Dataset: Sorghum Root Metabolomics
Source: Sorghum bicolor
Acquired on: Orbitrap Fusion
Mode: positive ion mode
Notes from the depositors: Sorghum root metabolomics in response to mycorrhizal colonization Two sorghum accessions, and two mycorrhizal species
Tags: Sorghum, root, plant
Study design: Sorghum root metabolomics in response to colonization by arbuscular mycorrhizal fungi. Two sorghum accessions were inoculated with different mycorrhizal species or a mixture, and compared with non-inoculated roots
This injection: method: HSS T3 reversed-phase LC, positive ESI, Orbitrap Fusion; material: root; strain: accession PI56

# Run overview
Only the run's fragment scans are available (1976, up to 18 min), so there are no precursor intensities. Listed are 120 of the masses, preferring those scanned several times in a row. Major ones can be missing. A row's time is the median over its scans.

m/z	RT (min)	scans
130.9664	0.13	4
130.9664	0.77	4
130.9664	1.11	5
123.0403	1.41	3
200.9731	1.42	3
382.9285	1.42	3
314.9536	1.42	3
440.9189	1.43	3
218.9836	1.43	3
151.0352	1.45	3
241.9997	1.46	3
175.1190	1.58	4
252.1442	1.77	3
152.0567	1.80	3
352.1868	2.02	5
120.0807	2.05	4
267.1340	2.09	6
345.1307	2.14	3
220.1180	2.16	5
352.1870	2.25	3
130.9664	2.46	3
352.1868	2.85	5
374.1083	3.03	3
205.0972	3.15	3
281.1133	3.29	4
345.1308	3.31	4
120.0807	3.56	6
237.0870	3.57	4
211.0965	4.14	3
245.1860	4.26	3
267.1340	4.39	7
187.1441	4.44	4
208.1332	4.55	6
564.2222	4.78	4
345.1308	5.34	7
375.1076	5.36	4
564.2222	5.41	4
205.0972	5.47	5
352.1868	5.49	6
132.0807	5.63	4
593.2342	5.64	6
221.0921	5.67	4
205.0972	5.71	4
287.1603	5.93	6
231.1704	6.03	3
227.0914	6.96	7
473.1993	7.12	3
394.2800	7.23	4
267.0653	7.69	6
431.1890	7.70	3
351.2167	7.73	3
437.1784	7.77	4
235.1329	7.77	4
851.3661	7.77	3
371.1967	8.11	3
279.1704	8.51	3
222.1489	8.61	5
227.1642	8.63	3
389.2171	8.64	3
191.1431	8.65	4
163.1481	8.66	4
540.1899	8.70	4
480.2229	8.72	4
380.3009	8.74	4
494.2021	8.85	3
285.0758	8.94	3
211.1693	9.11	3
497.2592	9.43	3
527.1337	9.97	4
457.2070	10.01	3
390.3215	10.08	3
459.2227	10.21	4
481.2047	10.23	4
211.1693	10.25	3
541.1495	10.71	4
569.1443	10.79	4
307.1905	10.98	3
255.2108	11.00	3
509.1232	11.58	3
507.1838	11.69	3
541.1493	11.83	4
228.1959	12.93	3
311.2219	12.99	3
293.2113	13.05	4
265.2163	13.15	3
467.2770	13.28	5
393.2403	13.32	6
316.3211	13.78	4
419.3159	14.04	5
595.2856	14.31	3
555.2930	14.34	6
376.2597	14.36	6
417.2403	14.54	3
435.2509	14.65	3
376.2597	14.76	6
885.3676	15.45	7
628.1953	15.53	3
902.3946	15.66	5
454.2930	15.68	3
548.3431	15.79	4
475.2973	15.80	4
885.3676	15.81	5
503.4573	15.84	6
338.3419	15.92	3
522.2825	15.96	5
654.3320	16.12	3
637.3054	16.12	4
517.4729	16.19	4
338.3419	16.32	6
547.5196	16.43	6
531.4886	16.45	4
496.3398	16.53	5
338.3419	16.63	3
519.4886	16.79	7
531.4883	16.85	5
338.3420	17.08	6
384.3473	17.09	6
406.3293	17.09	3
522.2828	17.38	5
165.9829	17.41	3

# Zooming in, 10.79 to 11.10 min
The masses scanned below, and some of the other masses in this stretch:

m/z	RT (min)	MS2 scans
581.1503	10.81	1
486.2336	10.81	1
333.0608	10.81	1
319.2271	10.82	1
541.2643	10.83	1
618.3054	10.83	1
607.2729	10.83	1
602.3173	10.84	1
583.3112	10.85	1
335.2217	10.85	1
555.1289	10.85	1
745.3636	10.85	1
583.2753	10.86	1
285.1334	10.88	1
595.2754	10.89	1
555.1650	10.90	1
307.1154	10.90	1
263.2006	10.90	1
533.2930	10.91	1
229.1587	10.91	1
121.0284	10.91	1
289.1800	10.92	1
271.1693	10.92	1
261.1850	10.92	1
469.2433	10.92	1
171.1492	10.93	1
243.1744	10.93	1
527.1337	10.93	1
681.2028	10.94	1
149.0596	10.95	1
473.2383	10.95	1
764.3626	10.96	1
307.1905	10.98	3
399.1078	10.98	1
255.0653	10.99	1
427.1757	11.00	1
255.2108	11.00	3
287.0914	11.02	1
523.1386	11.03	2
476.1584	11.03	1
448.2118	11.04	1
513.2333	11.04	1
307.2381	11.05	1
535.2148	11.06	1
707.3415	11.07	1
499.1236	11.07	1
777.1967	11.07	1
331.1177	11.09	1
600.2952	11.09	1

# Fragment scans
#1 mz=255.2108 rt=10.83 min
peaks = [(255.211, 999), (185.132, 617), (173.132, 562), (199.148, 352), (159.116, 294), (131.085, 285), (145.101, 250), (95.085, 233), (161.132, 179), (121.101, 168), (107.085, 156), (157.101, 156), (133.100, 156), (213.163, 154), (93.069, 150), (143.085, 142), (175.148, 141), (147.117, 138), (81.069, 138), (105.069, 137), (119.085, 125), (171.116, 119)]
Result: Composition C19H27+; not identified further. Confidence 1.00.
Peaks: 81.069 C6H9+ | 93.069 C7H9+ | 95.085 C7H11+ | 105.069 C8H9+ | 107.085 C8H11+ | 119.085 C9H11+ | 121.101 C9H13+ | 131.085 C10H11+ | 133.100 C10H13+ | 143.085 C11H11+ | 145.101 C11H13+ | 147.117 C11H15+ | 157.101 C12H13+ | 159.116 C12H15+ | 161.132 C12H17+ | 171.116 C13H15+ | 173.132 C13H17+ | 175.148 C13H19+ | 185.132 C14H17+ | 199.148 C15H19+ | 213.163 C16H21+ | 255.211 C19H27+ (precursor)

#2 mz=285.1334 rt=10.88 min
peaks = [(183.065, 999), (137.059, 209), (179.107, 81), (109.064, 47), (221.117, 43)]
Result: Ion C14H21O6+, likely [M+H]+ of C14H20O6; structure open. Confidence 0.77.
Peaks: 109.064 C7H9O+ | 137.059 C8H9O2+ | 179.107 C11H15O2+ | 183.065 C9H11O4+ | 221.117 C13H17O3+

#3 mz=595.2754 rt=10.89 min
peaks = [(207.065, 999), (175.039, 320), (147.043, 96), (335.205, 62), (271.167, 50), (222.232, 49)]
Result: Composition C30H43O12+; not identified further. Confidence 0.99.
Peaks: 147.043 C9H7O2+ | 175.039 C10H7O3+ | 207.065 C11H11O4+ | 335.205 C16H31O7+

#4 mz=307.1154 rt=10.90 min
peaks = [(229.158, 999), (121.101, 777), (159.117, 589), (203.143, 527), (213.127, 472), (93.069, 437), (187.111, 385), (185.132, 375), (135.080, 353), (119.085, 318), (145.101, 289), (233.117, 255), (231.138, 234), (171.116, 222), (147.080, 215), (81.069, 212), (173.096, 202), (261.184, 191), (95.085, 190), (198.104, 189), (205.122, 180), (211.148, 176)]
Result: Comes out with scan 2, and the two masses fit one molecule, C14H20O6, as [M+H]+ there and [M+Na]+ here. That would make the ion C14H20NaO6+.
Peaks: 81.069 C6H9+ | 93.069 C7H9+ | 95.085 C7H11+ | 119.085 C9H11+ | 121.101 C9H13+ | 135.080 C9H11O+ | 145.101 C11H13+ | 147.080 C10H11O+ | 159.117 C12H15+ | 171.116 C13H15+ | 173.096 C12H13O+ | 187.111 C13H15O+ | 205.122 C13H17O2+ | 233.117 C14H17O3+

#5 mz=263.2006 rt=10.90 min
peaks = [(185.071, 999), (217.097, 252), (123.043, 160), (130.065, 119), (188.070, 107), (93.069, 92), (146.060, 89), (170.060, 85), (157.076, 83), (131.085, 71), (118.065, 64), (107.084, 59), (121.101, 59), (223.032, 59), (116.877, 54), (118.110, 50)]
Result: Low-mass fragments fit 131.085 C10H11+, 123.043 C7H7O2+, 121.101 C9H13+, 93.069 C7H9+. Formula: undetermined. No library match.

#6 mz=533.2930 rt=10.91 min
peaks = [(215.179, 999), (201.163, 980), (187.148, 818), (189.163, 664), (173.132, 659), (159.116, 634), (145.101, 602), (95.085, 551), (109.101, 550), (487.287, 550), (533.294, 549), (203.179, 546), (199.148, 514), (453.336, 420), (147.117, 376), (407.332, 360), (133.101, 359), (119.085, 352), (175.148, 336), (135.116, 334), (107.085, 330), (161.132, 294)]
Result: Formula only (level 4): ion C30H45O6S+; adduct uncertain.
Peaks: 95.085 C7H11+ | 107.085 C8H11+ | 109.101 C8H13+ | 119.085 C9H11+ | 133.101 C10H13+ | 135.116 C10H15+ | 145.101 C11H13+ | 147.117 C11H15+ | 159.116 C12H15+ | 161.132 C12H17+ | 173.132 C13H17+ | 175.148 C13H19+ | 187.148 C14H19+ | 189.163 C14H21+ | 199.148 C15H19+ | 201.163 C15H21+ | 203.179 C15H23+ | 215.179 C16H23+ | 487.287 C29H43O4S+ | 533.294 C30H45O6S+ (precursor)

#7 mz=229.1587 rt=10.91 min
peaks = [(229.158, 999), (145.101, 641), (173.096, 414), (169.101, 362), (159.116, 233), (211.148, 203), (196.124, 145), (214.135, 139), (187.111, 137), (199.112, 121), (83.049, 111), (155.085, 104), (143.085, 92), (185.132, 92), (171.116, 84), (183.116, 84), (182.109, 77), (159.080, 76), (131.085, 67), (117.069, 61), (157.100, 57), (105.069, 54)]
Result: Composition C16H21O+; not identified further. Confidence 1.00.
Peaks: 83.049 C5H7O+ | 105.069 C8H9+ | 117.069 C9H9+ | 131.085 C10H11+ | 143.085 C11H11+ | 145.101 C11H13+ | 155.085 C12H11+ | 157.100 C12H13+ | 159.080 C11H11O+ | 159.116 C12H15+ | 169.101 C13H13+ | 171.116 C13H15+ | 173.096 C12H13O+ | 182.109 C14H14+• | 183.116 C14H15+ | 185.132 C14H17+ | 187.111 C13H15O+ | 196.124 C15H16+• | 199.112 C14H15O+ | 211.148 C16H19+ | 214.135 C15H18O+• | 229.158 C16H21O+ (precursor)

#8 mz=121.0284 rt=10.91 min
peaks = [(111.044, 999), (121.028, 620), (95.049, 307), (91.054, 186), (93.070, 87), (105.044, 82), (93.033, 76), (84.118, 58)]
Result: Composition C7H5O2+; not identified further.

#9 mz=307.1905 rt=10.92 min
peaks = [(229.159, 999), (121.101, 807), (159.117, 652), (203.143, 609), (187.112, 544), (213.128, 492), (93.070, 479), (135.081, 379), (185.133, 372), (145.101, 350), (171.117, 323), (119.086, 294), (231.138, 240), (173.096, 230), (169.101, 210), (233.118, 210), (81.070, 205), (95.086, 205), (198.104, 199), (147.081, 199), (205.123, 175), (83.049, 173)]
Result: Composition C18H27O4+; not identified further. Confidence 1.00.
Peaks: 81.070 C6H9+ | 83.049 C5H7O+ | 93.070 C7H9+ | 95.086 C7H11+ | 119.086 C9H11+ | 121.101 C9H13+ | 135.081 C9H11O+ | 145.101 C11H13+ | 147.081 C10H11O+ | 159.117 C12H15+ | 171.117 C13H15+ | 173.096 C12H13O+ | 185.133 C14H17+ | 187.112 C13H15O+ | 203.143 C14H19O+ | 205.123 C13H17O2+ | 213.128 C15H17O+

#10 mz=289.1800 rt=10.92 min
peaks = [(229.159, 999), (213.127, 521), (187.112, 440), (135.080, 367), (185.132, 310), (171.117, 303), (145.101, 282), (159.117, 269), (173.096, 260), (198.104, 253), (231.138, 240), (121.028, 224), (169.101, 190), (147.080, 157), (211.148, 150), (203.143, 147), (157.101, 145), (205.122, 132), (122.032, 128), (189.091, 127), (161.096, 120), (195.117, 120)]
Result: Composition C18H25O3+; not identified further. Confidence 1.00.
Peaks: 121.028 C7H5O2+ | 135.080 C9H11O+ | 145.101 C11H13+ | 147.080 C10H11O+ | 157.101 C12H13+ | 159.117 C12H15+ | 161.096 C11H13O+ | 169.101 C13H13+ | 171.117 C13H15+ | 173.096 C12H13O+ | 185.132 C14H17+ | 187.112 C13H15O+ | 189.091 C12H13O2+ | 195.117 C15H15+ | 198.104 C14H14O+• | 203.143 C14H19O+ | 205.122 C13H17O2+ | 211.148 C16H19+ | 213.127 C15H17O+ | 229.159 C16H21O+ | 231.138 C15H19O2+

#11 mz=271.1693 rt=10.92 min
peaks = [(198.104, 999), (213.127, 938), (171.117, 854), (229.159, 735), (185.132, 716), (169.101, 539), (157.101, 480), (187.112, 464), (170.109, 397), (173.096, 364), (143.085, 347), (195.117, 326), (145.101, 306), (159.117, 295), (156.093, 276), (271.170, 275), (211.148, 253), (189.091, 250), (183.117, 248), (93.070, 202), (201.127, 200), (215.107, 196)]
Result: Composition C18H23O2+; not identified further. Confidence 0.99.
Peaks: 93.070 C7H9+ | 143.085 C11H11+ | 145.101 C11H13+ | 156.093 C12H12+• | 157.101 C12H13+ | 159.117 C12H15+ | 169.101 C13H13+ | 170.109 C13H14+• | 171.117 C13H15+ | 173.096 C12H13O+ | 183.117 C14H15+ | 185.132 C14H17+ | 187.112 C13H15O+ | 189.091 C12H13O2+ | 195.117 C15H15+ | 198.104 C14H14O+• | 201.127 C14H17O+ | 211.148 C16H19+ | 213.127 C15H17O+ | 215.107 C14H15O2+ | 229.159 C16H21O+ | 271.170 C18H23O2+ (precursor)

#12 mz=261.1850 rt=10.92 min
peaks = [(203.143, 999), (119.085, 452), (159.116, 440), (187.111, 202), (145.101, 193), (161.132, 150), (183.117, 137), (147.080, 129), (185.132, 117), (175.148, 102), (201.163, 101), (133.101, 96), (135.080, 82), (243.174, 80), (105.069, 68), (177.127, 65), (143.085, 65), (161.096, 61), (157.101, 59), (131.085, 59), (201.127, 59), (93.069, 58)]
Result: Composition C17H25O2+; not identified further. Confidence 0.99.
Peaks: 93.069 C7H9+ | 105.069 C8H9+ | 119.085 C9H11+ | 131.085 C10H11+ | 133.101 C10H13+ | 135.080 C9H11O+ | 143.085 C11H11+ | 145.101 C11H13+ | 147.080 C10H11O+ | 157.101 C12H13+ | 159.116 C12H15+ | 161.096 C11H13O+ | 161.132 C12H17+ | 175.148 C13H19+ | 177.127 C12H17O+ | 183.117 C14H15+ | 185.132 C14H17+ | 187.111 C13H15O+ | 201.127 C14H17O+ | 201.163 C15H21+ | 203.143 C14H19O+ | 243.174 C17H23O+

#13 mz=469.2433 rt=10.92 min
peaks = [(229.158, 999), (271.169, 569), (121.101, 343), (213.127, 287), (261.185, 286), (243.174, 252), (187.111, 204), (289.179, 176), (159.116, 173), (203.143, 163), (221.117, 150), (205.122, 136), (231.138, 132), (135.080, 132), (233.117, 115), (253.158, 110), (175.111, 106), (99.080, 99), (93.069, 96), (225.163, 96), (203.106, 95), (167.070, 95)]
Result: Composition C24H37O9+; not identified further. Confidence 0.98.
Peaks: 93.069 C7H9+ | 99.080 C6H11O+ | 121.101 C9H13+ | 135.080 C9H11O+ | 159.116 C12H15+ | 167.070 C9H11O3+ | 175.111 C12H15O+ | 187.111 C13H15O+ | 203.106 C13H15O2+ | 203.143 C14H19O+ | 205.122 C13H17O2+ | 213.127 C15H17O+ | 221.117 C13H17O3+ | 225.163 C17H21+ | 229.158 C16H21O+ | 231.138 C15H19O2+ | 233.117 C14H17O3+ | 243.174 C17H23O+ | 253.158 C18H21O+ | 261.185 C17H25O2+ | 271.169 C18H23O2+ | 289.179 C18H25O3+

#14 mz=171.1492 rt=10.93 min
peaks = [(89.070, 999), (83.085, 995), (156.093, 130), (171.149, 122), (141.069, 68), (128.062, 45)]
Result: Ion C9H19N2O+, likely [M+H]+ of C9H18N2O; structure open. Confidence 0.91.
Peaks: 83.085 C6H11+ | 89.070 C3H9N2O+ | 171.149 C9H19N2O+ (precursor)

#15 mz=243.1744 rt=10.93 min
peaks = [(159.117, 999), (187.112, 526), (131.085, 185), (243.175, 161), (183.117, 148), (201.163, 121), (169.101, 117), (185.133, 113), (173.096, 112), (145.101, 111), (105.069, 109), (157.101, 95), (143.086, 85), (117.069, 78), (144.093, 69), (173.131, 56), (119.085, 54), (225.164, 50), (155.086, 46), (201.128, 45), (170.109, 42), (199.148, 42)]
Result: Composition C17H23O+; not identified further. Confidence 1.00.
Peaks: 105.069 C8H9+ | 117.069 C9H9+ | 119.085 C9H11+ | 131.085 C10H11+ | 143.086 C11H11+ | 145.101 C11H13+ | 155.086 C12H11+ | 157.101 C12H13+ | 159.117 C12H15+ | 169.101 C13H13+ | 173.096 C12H13O+ | 173.131 C13H17+ | 183.117 C14H15+ | 185.133 C14H17+ | 187.112 C13H15O+ | 199.148 C15H19+ | 201.163 C15H21+ | 243.175 C17H23O+ (precursor)

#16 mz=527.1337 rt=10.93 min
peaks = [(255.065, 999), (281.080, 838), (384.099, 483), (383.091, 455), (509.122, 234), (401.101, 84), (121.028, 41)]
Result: Ion C30H23O9+, likely [M+H]+ of C30H22O9; structure open. Confidence 0.72.
Peaks: 121.028 C7H5O2+ | 255.065 C15H11O4+ | 281.080 C17H13O4+ | 383.091 C24H15O5+ | 384.099 C24H16O5+• | 401.101 C24H17O6+ | 509.122 C30H21O8+

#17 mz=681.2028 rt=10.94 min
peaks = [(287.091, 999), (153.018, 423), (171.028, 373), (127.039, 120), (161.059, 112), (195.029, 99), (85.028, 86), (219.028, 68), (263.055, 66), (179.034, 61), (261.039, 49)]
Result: Ion C31H37O17+, likely [M+H]+ of C31H36O17; structure open. Confidence 0.98. Class: Flavonoids.
Peaks: 85.028 C4H5O2+ | 127.039 C6H7O3+ | 153.018 C7H5O4+ | 161.059 C10H9O2+ | 171.028 C7H7O5+ | 195.029 C9H7O5+ | 219.028 C11H7O5+ | 261.039 C13H9O6+ | 263.055 C13H11O6+ | 287.091 C16H15O5+

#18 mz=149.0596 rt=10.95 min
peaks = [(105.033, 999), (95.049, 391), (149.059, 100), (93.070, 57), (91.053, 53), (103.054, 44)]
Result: Ion C9H9O2+, likely [M+H]+ of C9H8O2; structure open. Confidence 0.98.
Peaks: 91.053 C7H7+ | 93.070 C7H9+ | 95.049 C6H7O+ | 103.054 C8H7+ | 105.033 C7H5O+ | 149.059 C9H9O2+ (precursor)
Possible structures for C9H8O2 [M+H]+ (probability): 0.47 Cinnamic acid, O=C(O)C=Cc1ccccc1 | 0.11 Vinyl benzoate, C=COC(=O)c1ccccc1 | 0.42 other

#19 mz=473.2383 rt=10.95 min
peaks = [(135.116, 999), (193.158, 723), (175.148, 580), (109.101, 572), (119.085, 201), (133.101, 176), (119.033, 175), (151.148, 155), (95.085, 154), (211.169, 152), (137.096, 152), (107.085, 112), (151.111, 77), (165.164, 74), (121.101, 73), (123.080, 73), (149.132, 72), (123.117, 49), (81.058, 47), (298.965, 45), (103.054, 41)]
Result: Composition C23H37O10+; not identified further. Confidence 0.99. Class: Fatty Acyls.
Peaks: 95.085 C7H11+ | 103.054 C8H7+ | 107.085 C8H11+ | 109.101 C8H13+ | 119.033 C4H7O4+ | 119.085 C9H11+ | 121.101 C9H13+ | 123.080 C8H11O+ | 123.117 C9H15+ | 133.101 C10H13+ | 135.116 C10H15+ | 137.096 C9H13O+ | 149.132 C11H17+ | 151.111 C10H15O+ | 151.148 C11H19+ | 165.164 C12H21+ | 175.148 C13H19+ | 193.158 C13H21O+ | 211.169 C13H23O2+

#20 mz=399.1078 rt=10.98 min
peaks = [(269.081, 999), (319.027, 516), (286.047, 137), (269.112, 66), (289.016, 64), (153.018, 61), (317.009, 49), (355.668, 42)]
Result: Tentative composition C21H19O8+. A better scan would help confirm this. Confidence 0.72.
Peaks: 153.018 C7H5O4+ | 269.081 C16H13O4+ | 286.047 C15H10O6+•

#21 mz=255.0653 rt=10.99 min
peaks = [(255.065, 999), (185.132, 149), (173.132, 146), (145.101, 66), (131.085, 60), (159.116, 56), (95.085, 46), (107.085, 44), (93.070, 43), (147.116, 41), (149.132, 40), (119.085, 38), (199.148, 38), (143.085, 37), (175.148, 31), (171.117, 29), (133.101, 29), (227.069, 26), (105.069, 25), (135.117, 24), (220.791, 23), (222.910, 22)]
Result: Mass differences fit CO to 227.069. Formula: undetermined. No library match.

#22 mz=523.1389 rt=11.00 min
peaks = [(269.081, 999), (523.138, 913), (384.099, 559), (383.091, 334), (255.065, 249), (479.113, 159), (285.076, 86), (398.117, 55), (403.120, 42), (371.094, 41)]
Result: Tentative composition C31H23O8+. Confidence 0.62.
Peaks: 255.065 C15H11O4+ | 269.081 C16H13O4+ | 285.076 C16H13O5+ | 383.091 C24H15O5+ | 384.099 C24H16O5+• | 523.138 C31H23O8+ (precursor)

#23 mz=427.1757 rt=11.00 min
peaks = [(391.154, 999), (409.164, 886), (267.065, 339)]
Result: Mass differences fit H2O to 409.164, 2 H2O to 391.154. Ranked ion formulas (unconfirmed): C19H32NaO7S+ 0.56. The first would be C19H32O7S as [M+Na]+. Assuming C19H32NaO7S+: assigned ions: 409.164 C19H30NaO6S+, 267.065 C11H16NaO4S+. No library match.

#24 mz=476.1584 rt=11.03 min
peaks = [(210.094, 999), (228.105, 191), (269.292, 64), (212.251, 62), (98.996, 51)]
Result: Ranked ion formulas (unconfirmed): C20H30NO10S+ 0.10. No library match.

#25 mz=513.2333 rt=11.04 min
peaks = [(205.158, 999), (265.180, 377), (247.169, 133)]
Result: Tentative composition C25H37O11+. Confidence 0.85.
Peaks: 205.158 C14H21O+ | 247.169 C16H23O2+ | 265.180 C16H25O3+

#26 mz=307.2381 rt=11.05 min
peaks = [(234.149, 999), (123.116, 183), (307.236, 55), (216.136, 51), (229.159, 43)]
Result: Composition C18H31N2O2+; not identified further. Confidence 0.99.
Peaks: 123.116 C9H15+ | 234.149 C14H20NO2+ | 307.236 C18H31N2O2+ (precursor)
Possible structures for C18H30N2O2 [M+H]+ (probability): 0.23 CC1CCC2C(=O)N(C3CC(C)(C)NC(C)(C)C3)C(=O)C2C1 | 0.06 CC1CCCc2c1c(O)n(C1CC(C)(C)NC(C)(C)C1)c2O | 0.71 other

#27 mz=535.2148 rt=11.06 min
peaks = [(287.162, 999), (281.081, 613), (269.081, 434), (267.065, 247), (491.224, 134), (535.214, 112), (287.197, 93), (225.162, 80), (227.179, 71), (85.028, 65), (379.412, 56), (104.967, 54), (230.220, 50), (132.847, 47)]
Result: Tentative composition C25H36NaO11+. This ion alone may not settle the call. Confidence 0.83.
Peaks: 85.028 C4H5O2+ | 227.179 C17H23+ | 267.065 C16H11O4+ | 269.081 C16H13O4+ | 281.081 C17H13O4+ | 287.162 C16H24NaO3+ | 287.197 C17H28NaO2+ | 491.224 C24H36NaO9+ | 535.214 C25H36NaO11+ (precursor)

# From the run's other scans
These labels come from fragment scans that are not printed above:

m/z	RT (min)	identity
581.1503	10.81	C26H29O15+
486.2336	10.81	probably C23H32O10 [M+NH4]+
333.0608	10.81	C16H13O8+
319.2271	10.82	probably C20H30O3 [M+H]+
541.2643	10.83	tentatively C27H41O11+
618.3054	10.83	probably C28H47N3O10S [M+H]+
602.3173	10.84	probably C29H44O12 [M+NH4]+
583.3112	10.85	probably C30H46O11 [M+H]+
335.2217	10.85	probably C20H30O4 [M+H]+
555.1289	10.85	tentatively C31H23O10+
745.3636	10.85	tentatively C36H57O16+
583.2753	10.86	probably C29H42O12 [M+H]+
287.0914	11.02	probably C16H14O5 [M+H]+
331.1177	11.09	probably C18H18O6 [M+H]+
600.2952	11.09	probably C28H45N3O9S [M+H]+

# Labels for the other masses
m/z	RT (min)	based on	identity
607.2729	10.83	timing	probably [M+Na]+ of the molecule that gives 602.3173 (C29H44O12)
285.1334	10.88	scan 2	probably C14H20O6 [M+H]+
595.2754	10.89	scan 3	C30H43O12+
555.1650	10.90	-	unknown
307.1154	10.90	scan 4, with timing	probably [M+Na]+ of the molecule that gives 285.1334 (C14H20O6)
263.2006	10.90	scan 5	unknown
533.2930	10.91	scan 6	C30H45O6S+
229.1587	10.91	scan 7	C16H21O+
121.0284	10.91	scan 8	probably C7H5O2+
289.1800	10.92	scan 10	C18H25O3+
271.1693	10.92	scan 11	C18H23O2+
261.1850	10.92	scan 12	C17H25O2+
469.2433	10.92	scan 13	C24H37O9+
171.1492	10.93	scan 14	probably C9H18N2O [M+H]+
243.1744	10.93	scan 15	C17H23O+
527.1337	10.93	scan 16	probably C30H22O9 [M+H]+
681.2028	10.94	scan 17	probably C31H36O17 [M+H]+
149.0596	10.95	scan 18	probably C9H8O2 [M+H]+
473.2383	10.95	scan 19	C23H37O10+
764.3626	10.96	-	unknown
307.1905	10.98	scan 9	C18H27O4+
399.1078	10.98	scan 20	tentatively C21H19O8+
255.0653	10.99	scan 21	unknown
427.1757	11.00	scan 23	unknown
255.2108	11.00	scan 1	C19H27+
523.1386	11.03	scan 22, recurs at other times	tentatively C31H23O8+ (perhaps background, or a peak's tail)
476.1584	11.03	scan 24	unknown
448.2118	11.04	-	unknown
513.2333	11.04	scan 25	tentatively C25H37O11+
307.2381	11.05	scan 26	C18H31N2O2+
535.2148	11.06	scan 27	tentatively C25H36NaO11+
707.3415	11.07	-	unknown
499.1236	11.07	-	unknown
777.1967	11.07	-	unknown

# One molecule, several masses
- At 10.84 min, 2 masses probably come from one molecule, C29H44O12: 602.3173 [M+NH4]+ and 607.2729 [M+Na]+.
- At 10.88 min, 2 masses probably come from one molecule, C14H20O6: 285.1334 [M+H]+ and 307.1154 [M+Na]+.